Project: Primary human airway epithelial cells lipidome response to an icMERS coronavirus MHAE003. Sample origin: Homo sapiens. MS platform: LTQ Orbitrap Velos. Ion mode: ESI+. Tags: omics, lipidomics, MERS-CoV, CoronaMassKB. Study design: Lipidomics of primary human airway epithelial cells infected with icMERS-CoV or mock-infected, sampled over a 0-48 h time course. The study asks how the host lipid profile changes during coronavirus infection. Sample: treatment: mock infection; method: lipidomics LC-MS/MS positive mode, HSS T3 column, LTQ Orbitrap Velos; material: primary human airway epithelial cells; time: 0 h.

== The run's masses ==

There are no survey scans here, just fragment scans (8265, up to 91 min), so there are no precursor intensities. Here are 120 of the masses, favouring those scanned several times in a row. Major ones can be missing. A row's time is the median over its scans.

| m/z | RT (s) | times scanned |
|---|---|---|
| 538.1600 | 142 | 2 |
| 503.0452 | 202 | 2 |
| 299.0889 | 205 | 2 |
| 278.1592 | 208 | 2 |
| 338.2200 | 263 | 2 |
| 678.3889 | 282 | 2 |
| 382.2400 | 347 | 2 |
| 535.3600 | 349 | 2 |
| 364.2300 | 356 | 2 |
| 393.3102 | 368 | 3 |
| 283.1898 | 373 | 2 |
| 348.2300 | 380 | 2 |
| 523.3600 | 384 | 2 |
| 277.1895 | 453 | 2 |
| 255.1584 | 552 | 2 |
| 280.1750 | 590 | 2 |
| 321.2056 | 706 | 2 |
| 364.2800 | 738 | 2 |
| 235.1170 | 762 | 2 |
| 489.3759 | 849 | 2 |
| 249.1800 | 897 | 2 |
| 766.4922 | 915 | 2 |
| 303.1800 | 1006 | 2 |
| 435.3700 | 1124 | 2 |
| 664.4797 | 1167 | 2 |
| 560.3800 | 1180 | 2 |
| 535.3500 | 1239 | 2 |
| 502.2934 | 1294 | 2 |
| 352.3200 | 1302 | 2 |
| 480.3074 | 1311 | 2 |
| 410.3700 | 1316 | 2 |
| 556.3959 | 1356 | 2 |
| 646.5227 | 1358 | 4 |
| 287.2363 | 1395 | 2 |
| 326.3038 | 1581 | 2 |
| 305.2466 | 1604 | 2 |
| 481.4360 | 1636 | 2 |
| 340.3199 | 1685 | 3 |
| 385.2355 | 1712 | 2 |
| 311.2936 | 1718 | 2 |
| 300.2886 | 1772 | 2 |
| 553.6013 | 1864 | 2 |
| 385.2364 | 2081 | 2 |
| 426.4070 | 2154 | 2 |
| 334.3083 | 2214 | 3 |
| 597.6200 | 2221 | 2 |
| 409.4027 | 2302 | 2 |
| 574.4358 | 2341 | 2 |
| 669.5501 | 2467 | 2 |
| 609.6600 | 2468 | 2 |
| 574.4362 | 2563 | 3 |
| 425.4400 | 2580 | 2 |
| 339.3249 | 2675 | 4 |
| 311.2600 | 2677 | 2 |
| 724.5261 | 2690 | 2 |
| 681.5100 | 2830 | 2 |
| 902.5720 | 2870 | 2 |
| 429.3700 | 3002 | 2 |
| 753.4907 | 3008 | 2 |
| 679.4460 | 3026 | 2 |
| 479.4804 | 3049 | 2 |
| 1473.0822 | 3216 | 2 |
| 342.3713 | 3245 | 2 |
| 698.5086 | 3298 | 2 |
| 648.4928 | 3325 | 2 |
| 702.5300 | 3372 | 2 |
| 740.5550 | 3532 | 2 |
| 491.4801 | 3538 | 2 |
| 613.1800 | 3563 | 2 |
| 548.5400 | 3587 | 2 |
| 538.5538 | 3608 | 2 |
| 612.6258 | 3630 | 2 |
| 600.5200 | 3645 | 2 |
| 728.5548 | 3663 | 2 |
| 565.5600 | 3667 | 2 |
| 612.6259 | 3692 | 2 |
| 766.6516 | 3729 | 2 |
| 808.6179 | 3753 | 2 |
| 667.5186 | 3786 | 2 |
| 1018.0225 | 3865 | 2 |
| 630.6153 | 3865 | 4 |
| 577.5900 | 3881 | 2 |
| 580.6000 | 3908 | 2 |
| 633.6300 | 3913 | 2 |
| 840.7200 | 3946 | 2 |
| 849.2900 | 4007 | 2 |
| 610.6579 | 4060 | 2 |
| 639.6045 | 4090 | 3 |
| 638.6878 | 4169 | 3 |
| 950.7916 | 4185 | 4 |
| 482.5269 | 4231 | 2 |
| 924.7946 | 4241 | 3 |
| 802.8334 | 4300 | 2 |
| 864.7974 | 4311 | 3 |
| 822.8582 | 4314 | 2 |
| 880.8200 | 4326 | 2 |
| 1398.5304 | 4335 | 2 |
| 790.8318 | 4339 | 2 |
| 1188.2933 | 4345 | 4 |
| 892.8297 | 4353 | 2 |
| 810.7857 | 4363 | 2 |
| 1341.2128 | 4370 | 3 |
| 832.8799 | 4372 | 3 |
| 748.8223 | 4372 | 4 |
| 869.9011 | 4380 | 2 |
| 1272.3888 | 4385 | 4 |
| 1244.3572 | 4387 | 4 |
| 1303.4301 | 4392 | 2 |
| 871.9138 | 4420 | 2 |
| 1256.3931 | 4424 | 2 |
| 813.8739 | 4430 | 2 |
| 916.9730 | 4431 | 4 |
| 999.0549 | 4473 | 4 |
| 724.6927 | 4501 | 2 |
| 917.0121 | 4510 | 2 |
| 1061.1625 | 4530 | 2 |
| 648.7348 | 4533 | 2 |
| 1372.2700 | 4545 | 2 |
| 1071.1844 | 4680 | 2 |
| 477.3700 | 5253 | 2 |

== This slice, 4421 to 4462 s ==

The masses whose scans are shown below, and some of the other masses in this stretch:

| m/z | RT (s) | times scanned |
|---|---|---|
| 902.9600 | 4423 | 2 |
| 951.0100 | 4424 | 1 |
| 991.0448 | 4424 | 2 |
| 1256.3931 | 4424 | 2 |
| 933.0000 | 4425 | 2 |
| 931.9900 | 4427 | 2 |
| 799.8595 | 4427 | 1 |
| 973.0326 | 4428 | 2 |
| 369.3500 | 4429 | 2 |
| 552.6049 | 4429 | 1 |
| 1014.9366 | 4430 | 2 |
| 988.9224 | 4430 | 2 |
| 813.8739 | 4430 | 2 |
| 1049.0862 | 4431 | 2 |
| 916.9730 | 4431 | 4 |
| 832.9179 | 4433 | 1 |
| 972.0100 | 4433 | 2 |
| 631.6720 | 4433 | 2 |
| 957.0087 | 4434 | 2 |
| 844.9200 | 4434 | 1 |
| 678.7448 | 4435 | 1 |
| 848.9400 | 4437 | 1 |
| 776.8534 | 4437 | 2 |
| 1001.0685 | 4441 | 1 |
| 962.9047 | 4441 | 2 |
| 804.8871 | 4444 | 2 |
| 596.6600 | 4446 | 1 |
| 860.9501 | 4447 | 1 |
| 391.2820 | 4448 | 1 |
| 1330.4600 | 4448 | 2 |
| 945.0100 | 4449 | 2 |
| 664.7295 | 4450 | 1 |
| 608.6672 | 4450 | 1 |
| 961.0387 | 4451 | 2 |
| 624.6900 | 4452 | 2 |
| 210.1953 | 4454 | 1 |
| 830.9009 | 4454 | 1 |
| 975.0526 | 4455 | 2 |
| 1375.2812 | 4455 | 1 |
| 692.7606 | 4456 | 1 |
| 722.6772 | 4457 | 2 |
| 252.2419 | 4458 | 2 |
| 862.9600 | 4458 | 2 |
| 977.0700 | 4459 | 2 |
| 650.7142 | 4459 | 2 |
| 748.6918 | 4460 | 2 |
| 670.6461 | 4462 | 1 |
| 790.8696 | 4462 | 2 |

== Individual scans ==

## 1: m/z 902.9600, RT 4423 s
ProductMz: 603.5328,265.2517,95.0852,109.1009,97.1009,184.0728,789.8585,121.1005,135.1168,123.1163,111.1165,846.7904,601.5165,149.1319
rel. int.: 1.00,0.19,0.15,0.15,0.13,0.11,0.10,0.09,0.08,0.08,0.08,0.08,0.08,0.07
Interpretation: Fragments with one fitting formula: 149.1319 C11H17+, 135.1168 C10H15+, 123.1163 C9H15+, 121.1005 C9H13+, 111.1165 C8H15+, 109.1009 C8H13+, 97.1009 C7H13+, 95.0852 C7H11+. No confident formula. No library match.

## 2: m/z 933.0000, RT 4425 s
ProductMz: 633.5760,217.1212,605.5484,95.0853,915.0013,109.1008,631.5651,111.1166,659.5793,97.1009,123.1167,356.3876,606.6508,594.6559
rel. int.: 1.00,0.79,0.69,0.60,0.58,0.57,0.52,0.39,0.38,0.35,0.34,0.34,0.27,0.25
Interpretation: Fragments with one fitting formula: 123.1167 C9H15+, 111.1166 C8H15+, 109.1008 C8H13+, 97.1009 C7H13+, 95.0853 C7H11+. No confident formula. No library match.

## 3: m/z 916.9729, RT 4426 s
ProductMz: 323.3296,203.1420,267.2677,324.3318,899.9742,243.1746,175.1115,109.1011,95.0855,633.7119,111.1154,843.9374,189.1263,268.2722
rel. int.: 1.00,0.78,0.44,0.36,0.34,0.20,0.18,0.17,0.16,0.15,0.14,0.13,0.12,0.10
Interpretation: Fragments with one fitting formula: 109.1011 C8H13+, 95.0855 C7H11+. No confident formula. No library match.

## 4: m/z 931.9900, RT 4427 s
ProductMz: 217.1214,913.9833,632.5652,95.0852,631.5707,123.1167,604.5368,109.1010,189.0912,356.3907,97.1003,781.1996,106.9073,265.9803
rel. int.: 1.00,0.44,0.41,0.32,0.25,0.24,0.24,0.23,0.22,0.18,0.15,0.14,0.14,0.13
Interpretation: Mass differences fit H2O to 913.9833. Fragments with one fitting formula: 123.1167 C9H15+, 109.1010 C8H13+, 97.1003 C7H13+, 95.0852 C7H11+. No confident formula. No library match.

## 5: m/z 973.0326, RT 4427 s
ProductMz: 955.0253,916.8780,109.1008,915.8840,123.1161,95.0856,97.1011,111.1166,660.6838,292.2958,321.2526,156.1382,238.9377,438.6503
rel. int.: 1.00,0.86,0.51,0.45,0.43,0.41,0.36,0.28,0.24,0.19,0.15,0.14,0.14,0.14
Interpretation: Mass differences fit H2O to 955.0253. Fragments with one fitting formula: 156.1382 C9H18NO+, 123.1161 C9H15+, 111.1166 C8H15+, 109.1008 C8H13+, 97.1011 C7H13+, 95.0856 C7H11+. No confident formula. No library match.

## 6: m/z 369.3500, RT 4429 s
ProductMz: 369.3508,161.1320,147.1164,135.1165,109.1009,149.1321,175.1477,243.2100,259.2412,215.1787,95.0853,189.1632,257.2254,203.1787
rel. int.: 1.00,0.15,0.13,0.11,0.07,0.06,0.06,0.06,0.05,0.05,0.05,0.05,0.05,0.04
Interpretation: Composition C27H45+; not identified further. Likely class: Steroids and steroid derivatives.
Fragment ions:
  95.0853: C7H11+
  109.1009: C8H13+
  135.1165: C10H15+
  147.1164: C11H15+
  149.1321: C11H17+
  161.1320: C12H17+
  175.1477: C13H19+
  189.1632: C14H21+
  203.1787: C15H23+
  215.1787: C16H23+
  243.2100: C18H27+
  257.2254: C19H29+
  259.2412: C19H31+
  369.3508: precursor

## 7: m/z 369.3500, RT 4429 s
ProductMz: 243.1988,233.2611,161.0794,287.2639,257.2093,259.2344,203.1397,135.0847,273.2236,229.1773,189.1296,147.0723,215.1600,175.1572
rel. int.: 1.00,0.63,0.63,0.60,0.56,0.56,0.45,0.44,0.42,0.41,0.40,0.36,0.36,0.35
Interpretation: Composition C27H45+; not identified further. This scan alone may not settle the call. Much of the strong signal is not assigned to this ion.

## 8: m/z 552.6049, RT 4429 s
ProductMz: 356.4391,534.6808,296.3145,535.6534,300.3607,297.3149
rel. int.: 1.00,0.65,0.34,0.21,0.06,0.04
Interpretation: Best ion formula, uncertain: C37H78NO+. This scan alone may not settle the call.

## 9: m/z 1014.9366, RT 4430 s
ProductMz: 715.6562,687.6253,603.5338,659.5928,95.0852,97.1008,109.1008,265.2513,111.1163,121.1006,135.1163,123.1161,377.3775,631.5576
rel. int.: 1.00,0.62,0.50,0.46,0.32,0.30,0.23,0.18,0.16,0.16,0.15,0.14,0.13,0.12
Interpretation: [M+NH4]+ of TG 62:3, C65H120O6 (rule-based lipid annotation).
Fragment ions:
  95.0852: C7H11+
  97.1008: C7H13+
  109.1008: C8H13+
  111.1163: C8H15+
  121.1006: C9H13+
  123.1161: C9H15+
  135.1163: C10H15+
  265.2513: C18H33O+
  377.3775: C26H49O+
  603.5338: C39H71O4+
  659.5928: C43H79O4+
  687.6253: C45H83O4+
  715.6562: C47H87O4+

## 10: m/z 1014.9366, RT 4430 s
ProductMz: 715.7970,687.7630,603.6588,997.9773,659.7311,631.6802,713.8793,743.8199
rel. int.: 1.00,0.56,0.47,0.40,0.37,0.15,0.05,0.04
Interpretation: Best ion formula, uncertain: C65H124NO6+. This scan alone may not settle the call.

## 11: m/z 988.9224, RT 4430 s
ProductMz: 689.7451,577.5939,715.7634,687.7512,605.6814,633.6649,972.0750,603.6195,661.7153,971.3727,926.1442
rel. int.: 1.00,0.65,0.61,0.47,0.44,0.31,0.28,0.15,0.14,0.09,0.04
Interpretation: Best ion formula, uncertain: C63H122NO6+.

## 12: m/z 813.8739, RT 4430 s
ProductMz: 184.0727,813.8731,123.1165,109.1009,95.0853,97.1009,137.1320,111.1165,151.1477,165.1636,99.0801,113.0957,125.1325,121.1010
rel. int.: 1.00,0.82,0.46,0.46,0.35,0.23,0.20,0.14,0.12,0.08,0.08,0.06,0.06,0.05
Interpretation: Fragments with one fitting formula: 165.1636 C12H21+, 151.1477 C11H19+, 137.1320 C10H17+, 125.1325 C9H17+, 123.1165 C9H15+, 121.1010 C9H13+, 111.1165 C8H15+, 109.1009 C8H13+, 97.1009 C7H13+, 95.0853 C7H11+. No confident formula. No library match.

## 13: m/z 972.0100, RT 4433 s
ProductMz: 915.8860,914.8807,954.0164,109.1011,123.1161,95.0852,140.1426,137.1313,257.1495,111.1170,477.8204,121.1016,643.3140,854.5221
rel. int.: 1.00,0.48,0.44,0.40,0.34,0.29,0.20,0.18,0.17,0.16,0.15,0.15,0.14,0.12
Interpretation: Fragments with one fitting formula: 140.1426 C9H18N+, 137.1313 C10H17+, 123.1161 C9H15+, 121.1016 C9H13+, 111.1170 C8H15+, 109.1011 C8H13+, 95.0852 C7H11+. No confident formula. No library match.

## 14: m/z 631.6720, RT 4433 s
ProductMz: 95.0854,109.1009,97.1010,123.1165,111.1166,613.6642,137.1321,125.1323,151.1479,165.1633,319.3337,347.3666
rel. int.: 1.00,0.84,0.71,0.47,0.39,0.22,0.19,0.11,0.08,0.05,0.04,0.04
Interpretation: Ion C44H87O+, likely [M+H]+ of C44H86O; structure open.
Candidates for C44H86O [M+H]+, with the chance of each:
  CCCCCCCCC=CCCCCCCCCCCCCC(O)CCCCCCCCCCCC=CCCCCCCCC (in silico) (8%)
  CCCCCCCCC=CCCCCCCCCCCCCCC(=O)CCCCCCCCCCCCCCCCCCCC (in silico) (3%)
  something else (89%)
Fragment ions:
  95.0854: C7H11+
  97.1010: C7H13+
  109.1009: C8H13+
  111.1166: C8H15+
  123.1165: C9H15+
  125.1323: C9H17+
  137.1321: C10H17+
  151.1479: C11H19+
  165.1633: C12H21+
  319.3337: C23H43+
  347.3666: C25H47+
  613.6642: C44H85+ loss of H2O

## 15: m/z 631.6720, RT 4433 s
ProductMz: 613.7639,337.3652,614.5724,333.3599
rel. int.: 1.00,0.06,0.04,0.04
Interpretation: Composition C44H87O+; not identified further. This scan alone may not settle the call. Much of the strong signal is not assigned to this ion.

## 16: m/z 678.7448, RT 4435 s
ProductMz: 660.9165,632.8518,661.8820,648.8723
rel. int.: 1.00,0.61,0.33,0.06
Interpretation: Likely inorganic or metal-containing ion.

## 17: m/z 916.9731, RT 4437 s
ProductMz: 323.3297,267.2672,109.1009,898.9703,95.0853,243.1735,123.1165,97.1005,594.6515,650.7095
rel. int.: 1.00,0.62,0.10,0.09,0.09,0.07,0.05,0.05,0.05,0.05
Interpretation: Fragments with one fitting formula: 123.1165 C9H15+, 109.1009 C8H13+, 97.1005 C7H13+, 95.0853 C7H11+. No confident formula. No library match.

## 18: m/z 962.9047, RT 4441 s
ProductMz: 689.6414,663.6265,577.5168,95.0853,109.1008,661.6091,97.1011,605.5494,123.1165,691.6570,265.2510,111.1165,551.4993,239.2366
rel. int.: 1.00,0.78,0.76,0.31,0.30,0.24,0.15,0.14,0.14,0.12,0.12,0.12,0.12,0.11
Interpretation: triacylglycerol; TG 58:1; C61H116O6; [M+NH4]+. Sum composition; the individual chains are not resolved.
Fragment ions:
  95.0853: C7H11+
  97.1011: C7H13+
  109.1008: C8H13+
  111.1165: C8H15+
  123.1165: C9H15+
  239.2366: C16H31O+
  265.2510: C18H33O+
  551.4993: C35H67O4+
  577.5168: C37H69O4+
  605.5494: C39H73O4+
  661.6091: C43H81O4+
  663.6265: C43H83O4+
  689.6414: C45H85O4+
  691.6570: C45H87O4+

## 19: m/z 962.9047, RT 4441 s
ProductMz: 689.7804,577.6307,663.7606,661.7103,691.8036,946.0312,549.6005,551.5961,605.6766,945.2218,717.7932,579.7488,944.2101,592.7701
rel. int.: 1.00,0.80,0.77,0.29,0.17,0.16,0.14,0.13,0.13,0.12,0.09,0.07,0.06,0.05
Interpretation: Best ion formula, uncertain: C61H120NO6+.

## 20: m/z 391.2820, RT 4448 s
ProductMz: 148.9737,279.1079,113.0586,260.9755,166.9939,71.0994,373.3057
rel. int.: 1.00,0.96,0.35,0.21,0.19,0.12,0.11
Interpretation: Best ion formula, uncertain: C24H39O4+. This scan alone may not settle the call. Much of the strong signal is not assigned to this ion.

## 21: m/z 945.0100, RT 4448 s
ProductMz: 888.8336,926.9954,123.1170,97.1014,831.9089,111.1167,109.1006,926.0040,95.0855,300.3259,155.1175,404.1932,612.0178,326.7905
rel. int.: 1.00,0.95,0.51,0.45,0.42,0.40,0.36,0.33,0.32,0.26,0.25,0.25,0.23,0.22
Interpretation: Fragments with one fitting formula: 123.1170 C9H15+, 111.1167 C8H15+, 109.1006 C8H13+, 97.1014 C7H13+, 95.0855 C7H11+. No confident formula. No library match.

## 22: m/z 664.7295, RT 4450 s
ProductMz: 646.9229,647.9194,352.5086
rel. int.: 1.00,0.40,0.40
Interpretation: Likely inorganic or metal-containing ion. This scan alone may not settle the call.

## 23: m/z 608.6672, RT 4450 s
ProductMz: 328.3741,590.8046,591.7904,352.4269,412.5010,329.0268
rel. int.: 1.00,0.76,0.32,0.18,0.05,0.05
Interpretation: Best ion formula, uncertain: C41H86NO+.

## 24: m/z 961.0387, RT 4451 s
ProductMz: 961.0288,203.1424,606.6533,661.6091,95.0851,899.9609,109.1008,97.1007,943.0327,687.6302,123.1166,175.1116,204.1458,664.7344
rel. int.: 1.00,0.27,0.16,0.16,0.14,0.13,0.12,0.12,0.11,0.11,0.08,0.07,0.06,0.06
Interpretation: Mass differences fit H2O to 943.0327. Fragments with one fitting formula: 123.1166 C9H15+, 109.1008 C8H13+, 97.1007 C7H13+, 95.0851 C7H11+. No confident formula. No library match.

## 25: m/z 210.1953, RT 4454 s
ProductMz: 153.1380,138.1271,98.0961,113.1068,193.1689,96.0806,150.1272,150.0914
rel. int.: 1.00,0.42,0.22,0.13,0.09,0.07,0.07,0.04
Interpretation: Ion C12H24N3+, likely [M+H]+ of C12H23N3; structure open.
Fragment ions:
  96.0806: C6H10N+
  98.0961: C6H12N+
  113.1068: C6H13N2+ loss of C6H11N
  138.1271: C9H16N+ loss of C3H8N2
  150.1272: C10H16N+ loss of C2H8N2
  153.1380: C9H17N2+ loss of C3H7N
  193.1689: C12H21N2+ loss of NH3

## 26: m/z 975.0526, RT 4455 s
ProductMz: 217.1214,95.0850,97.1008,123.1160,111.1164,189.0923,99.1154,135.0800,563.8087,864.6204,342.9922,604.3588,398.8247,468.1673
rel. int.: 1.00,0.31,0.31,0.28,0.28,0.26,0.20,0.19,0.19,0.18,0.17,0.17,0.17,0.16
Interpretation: Fragments with one fitting formula: 123.1160 C9H15+, 111.1164 C8H15+, 97.1008 C7H13+, 95.0850 C7H11+. No confident formula. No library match.

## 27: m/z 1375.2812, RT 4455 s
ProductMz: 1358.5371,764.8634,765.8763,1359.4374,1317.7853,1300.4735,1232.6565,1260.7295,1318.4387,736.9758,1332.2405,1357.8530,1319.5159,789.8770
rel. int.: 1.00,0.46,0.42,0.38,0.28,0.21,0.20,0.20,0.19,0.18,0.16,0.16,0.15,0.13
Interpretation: Best ion formula, uncertain: C94H168NO4+. This ion alone may not settle the call. Much of the strong signal is not assigned to this ion.

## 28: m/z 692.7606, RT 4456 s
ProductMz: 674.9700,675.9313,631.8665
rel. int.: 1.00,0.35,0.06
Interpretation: Likely inorganic or metal-containing ion. This scan alone may not settle the call.

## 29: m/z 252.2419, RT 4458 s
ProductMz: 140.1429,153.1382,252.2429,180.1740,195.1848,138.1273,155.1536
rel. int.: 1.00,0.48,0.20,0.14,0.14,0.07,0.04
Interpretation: Ion C15H30N3+, likely [M+H]+ of C15H29N3; structure open.
Fragment ions:
  138.1273: C9H16N+
  140.1429: C9H18N+
  153.1382: C9H17N2+ loss of C6H13N
  155.1536: C9H19N2+ loss of C6H11N
  180.1740: C12H22N+ loss of C3H8N2
  195.1848: C12H23N2+ loss of C3H7N
  252.2429: precursor

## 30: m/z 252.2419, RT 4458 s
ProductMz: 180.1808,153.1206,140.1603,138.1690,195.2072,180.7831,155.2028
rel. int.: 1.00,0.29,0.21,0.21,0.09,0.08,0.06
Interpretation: Composition C15H30N3+; not identified further. This scan alone may not settle the call. Much of the strong signal is not assigned to this ion.

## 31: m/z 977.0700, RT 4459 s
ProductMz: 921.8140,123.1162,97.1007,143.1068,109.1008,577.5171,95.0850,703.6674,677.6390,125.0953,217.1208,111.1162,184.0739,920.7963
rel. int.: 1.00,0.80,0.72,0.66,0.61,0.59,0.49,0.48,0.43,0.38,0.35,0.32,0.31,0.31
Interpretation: Fragments with one fitting formula: 143.1068 C8H15O2+, 123.1162 C9H15+, 111.1162 C8H15+, 109.1008 C8H13+, 97.1007 C7H13+, 95.0850 C7H11+. No confident formula. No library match.

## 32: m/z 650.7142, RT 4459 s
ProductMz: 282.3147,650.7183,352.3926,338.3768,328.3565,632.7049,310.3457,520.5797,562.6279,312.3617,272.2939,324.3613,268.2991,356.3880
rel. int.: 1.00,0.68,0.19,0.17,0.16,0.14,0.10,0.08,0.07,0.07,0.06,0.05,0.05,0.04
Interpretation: Ion C44H92NO+, likely [M+H]+ of C44H91NO; structure open.
Fragment ions:
  268.2991: C18H38N+
  272.2939: C17H38NO+
  282.3147: C19H40N+
  310.3457: C21H44N+
  312.3617: C21H46N+
  324.3613: C22H46N+
  328.3565: C21H46NO+
  338.3768: C23H48N+
  352.3926: C24H50N+
  356.3880: C23H50NO+
  520.5797: C36H74N+
  562.6279: C39H80N+ loss of C5H12O
  632.7049: C44H90N+ loss of H2O
  650.7183: precursor

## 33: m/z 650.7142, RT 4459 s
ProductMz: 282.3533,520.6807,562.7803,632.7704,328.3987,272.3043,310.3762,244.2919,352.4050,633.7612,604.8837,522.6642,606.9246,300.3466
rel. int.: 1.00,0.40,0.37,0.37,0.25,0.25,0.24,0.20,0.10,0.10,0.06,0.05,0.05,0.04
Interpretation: Composition C44H92NO+; not identified further. This scan alone may not settle the call.

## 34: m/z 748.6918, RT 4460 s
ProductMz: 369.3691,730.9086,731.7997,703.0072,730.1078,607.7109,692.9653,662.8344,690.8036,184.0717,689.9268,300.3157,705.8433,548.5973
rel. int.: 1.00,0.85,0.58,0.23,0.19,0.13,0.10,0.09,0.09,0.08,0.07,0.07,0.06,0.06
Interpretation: Best ion formula, uncertain: C51H90NO2+. This scan alone may not settle the call.

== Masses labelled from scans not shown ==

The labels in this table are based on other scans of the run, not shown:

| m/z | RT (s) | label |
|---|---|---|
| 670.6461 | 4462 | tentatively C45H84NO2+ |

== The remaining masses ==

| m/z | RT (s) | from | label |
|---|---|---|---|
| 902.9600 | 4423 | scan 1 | unknown |
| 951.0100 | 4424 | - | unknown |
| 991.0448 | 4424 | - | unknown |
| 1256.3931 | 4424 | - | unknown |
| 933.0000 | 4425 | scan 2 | unknown |
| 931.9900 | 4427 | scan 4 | unknown |
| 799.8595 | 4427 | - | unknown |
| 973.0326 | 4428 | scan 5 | unknown |
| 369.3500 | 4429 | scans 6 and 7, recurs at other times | C27H45+ (perhaps background, or a peak's tail) |
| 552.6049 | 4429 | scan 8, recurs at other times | tentatively C37H78NO+ (perhaps background, or a peak's tail) |
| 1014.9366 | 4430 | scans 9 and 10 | TG 62:3, C65H120O6 [M+NH4]+ |
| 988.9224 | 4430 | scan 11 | tentatively C63H122NO6+ |
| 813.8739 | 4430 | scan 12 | unknown |
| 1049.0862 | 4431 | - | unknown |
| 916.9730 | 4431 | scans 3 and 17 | unknown |
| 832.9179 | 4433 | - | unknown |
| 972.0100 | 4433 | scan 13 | unknown |
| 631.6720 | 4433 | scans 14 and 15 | probably C44H86O [M+H]+ |
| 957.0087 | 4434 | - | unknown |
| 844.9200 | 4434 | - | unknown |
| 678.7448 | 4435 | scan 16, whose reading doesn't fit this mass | unknown |
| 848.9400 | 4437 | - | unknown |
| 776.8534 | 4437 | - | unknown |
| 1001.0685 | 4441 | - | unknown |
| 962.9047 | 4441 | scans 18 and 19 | TG 58:1, C61H116O6 [M+NH4]+ |
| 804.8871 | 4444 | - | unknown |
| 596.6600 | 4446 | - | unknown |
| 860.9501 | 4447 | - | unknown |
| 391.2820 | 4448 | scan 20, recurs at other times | tentatively C24H39O4+ (the spectrum may be mixed) (perhaps background, or a peak's tail) |
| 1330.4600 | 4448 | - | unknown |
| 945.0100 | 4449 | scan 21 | unknown |
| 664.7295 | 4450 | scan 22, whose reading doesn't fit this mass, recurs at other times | unknown (perhaps background, or a peak's tail) |
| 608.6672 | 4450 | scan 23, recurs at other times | tentatively C41H86NO+ (perhaps background, or a peak's tail) |
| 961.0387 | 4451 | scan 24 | unknown |
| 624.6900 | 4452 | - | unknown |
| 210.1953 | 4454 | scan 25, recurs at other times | probably C12H23N3 [M+H]+ (perhaps background, or a peak's tail) |
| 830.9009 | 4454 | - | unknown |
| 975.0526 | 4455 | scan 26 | unknown |
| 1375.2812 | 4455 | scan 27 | tentatively C94H168NO4+ (the spectrum may be mixed) |
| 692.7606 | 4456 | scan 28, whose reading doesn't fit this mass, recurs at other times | unknown (perhaps background, or a peak's tail) |
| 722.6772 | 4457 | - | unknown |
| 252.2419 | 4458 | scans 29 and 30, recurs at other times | probably C15H29N3 [M+H]+ (perhaps background, or a peak's tail) |
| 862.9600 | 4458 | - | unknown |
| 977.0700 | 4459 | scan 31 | unknown |
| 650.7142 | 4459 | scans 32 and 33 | probably C44H91NO [M+H]+ |
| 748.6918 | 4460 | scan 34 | tentatively C51H90NO2+ |
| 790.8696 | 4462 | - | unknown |